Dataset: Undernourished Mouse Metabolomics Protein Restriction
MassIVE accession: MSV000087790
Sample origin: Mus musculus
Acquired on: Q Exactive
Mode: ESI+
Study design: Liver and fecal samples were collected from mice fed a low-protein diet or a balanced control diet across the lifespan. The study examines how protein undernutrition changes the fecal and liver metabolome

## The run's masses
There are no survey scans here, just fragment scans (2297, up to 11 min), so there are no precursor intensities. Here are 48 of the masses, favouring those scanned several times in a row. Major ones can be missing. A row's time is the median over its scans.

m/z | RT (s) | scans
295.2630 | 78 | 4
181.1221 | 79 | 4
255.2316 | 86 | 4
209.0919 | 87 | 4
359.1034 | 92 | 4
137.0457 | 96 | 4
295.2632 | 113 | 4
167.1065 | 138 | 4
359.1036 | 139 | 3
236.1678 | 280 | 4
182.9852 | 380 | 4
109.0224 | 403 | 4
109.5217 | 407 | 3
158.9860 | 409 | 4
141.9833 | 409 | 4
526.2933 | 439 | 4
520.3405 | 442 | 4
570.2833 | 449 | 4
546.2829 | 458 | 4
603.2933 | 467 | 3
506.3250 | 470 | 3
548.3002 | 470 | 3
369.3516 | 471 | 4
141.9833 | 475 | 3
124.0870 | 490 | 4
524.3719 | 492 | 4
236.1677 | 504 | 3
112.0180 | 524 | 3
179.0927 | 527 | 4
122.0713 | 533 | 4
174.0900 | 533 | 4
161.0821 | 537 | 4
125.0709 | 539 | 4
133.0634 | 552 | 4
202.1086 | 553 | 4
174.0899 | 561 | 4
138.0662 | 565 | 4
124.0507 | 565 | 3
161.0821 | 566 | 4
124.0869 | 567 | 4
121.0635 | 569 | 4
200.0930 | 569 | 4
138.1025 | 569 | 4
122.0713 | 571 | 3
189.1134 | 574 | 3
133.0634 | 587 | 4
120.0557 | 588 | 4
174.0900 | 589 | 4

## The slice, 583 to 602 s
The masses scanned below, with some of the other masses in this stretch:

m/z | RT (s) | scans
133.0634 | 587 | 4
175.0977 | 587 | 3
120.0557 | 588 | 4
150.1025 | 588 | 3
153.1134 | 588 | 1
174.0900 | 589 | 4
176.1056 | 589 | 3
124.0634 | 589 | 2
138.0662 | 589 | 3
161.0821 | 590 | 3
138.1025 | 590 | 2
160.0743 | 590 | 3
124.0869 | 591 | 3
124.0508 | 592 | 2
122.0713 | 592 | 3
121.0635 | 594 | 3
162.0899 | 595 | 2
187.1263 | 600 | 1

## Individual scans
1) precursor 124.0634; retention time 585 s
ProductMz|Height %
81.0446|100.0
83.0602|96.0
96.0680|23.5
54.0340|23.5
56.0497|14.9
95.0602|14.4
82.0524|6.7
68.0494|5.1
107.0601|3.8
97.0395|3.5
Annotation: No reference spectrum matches. No confident formula. Losses from the precursor: CO to 96.0680. By mass alone: 95.0602 C5H7N2+, 83.0602 C4H7N2+, 81.0446 C4H5N2+, 68.0494 C4H6N+, 56.0497 C3H6N+, 54.0340 C3H4N+.

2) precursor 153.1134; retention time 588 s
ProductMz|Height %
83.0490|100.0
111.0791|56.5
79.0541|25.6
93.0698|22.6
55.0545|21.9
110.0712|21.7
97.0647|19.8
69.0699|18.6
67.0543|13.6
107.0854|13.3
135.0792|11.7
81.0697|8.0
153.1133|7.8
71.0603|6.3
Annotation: Tentative composition C7H13N4+. (p = 0.89).
Peak assignments: 55.0545 C4H7+; 67.0543 C5H7+; 69.0699 C5H9+; 71.0603 C3H7N2+; 110.0712 C5H8N3+; 135.0792 C7H9N3+•; 153.1133 precursor

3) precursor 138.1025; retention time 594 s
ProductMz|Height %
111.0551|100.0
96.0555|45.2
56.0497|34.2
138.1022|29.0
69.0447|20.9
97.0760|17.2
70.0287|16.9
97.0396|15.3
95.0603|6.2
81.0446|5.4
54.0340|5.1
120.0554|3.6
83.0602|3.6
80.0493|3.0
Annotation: Likely formula C7H11N3 ([M+H]+, ion C7H12N3+).

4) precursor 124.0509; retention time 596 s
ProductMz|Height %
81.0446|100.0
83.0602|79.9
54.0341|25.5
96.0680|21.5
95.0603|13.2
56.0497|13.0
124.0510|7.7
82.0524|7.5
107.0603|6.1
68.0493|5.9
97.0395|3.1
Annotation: [M+H]+ of C5H5N3O, probably Pyrazinamide, NC(=O)c1cnccn1. (p = 0.79). Likely class: Diazines.
Chance of each structure for C5H5N3O [M+H]+: 79% Pyrazinamide, NC(=O)c1cnccn1; 21% something else
Peak assignments: 54.0341 C3H4N+; 56.0497 C3H6N+; 68.0493 C4H6N+; 81.0446 C4H5N2+; 124.0510 precursor

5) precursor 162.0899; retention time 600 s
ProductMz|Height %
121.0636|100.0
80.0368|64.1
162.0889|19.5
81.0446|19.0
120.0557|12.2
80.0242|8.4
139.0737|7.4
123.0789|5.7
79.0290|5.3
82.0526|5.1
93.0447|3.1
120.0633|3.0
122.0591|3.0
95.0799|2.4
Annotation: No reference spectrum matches. No confident formula. By mass alone: 120.0557 C6H6N3+.

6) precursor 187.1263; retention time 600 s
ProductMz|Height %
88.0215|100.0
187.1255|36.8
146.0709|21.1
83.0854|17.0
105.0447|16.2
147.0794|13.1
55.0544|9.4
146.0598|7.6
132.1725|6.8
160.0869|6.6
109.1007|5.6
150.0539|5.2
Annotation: Likely formula C9H18N2S ([M+H]+, ion C9H19N2S+). A better scan would help confirm this. (p = 0.87).
Chance of each structure for C9H18N2S [M+H]+: 8% CSCC(N)=NC1CCCCC1 (in silico); 7% 3-butyl-2,3,6,7-tetrahydro-1,4-thiazepin-5-amine, CCCCC1CSCCC(N)=N1; 3% 3-(2-methylpropyl)-2,3,6,7-tetrahydro-1,4-thiazepin-5-amine, CC(C)CC1CSCCC(N)=N1; 3% 1-cyclohexyl-3-ethylthiourea, CCNC(=S)NC1CCCCC1; 79% something else
Peak assignments: 55.0544 C4H7+; 83.0854 C6H11+; 88.0215 C3H6NS+; 109.1007 C8H13+; 187.1255 precursor

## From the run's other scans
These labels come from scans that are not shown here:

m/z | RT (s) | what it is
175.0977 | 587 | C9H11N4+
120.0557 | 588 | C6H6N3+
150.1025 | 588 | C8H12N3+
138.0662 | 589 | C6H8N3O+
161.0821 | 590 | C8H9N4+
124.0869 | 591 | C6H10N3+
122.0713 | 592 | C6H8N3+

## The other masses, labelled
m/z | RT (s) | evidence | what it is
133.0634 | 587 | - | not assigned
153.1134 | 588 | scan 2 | tentatively C7H13N4+
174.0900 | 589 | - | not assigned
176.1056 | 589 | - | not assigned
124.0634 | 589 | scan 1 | not assigned
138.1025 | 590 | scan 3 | probably C7H11N3 [M+H]+
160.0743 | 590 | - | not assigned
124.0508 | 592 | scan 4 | likely Pyrazinamide, C5H5N3O [M+H]+
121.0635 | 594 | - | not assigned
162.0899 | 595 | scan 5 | not assigned
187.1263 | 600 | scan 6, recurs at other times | probably C9H18N2S [M+H]+ (perhaps background, or a peak's tail)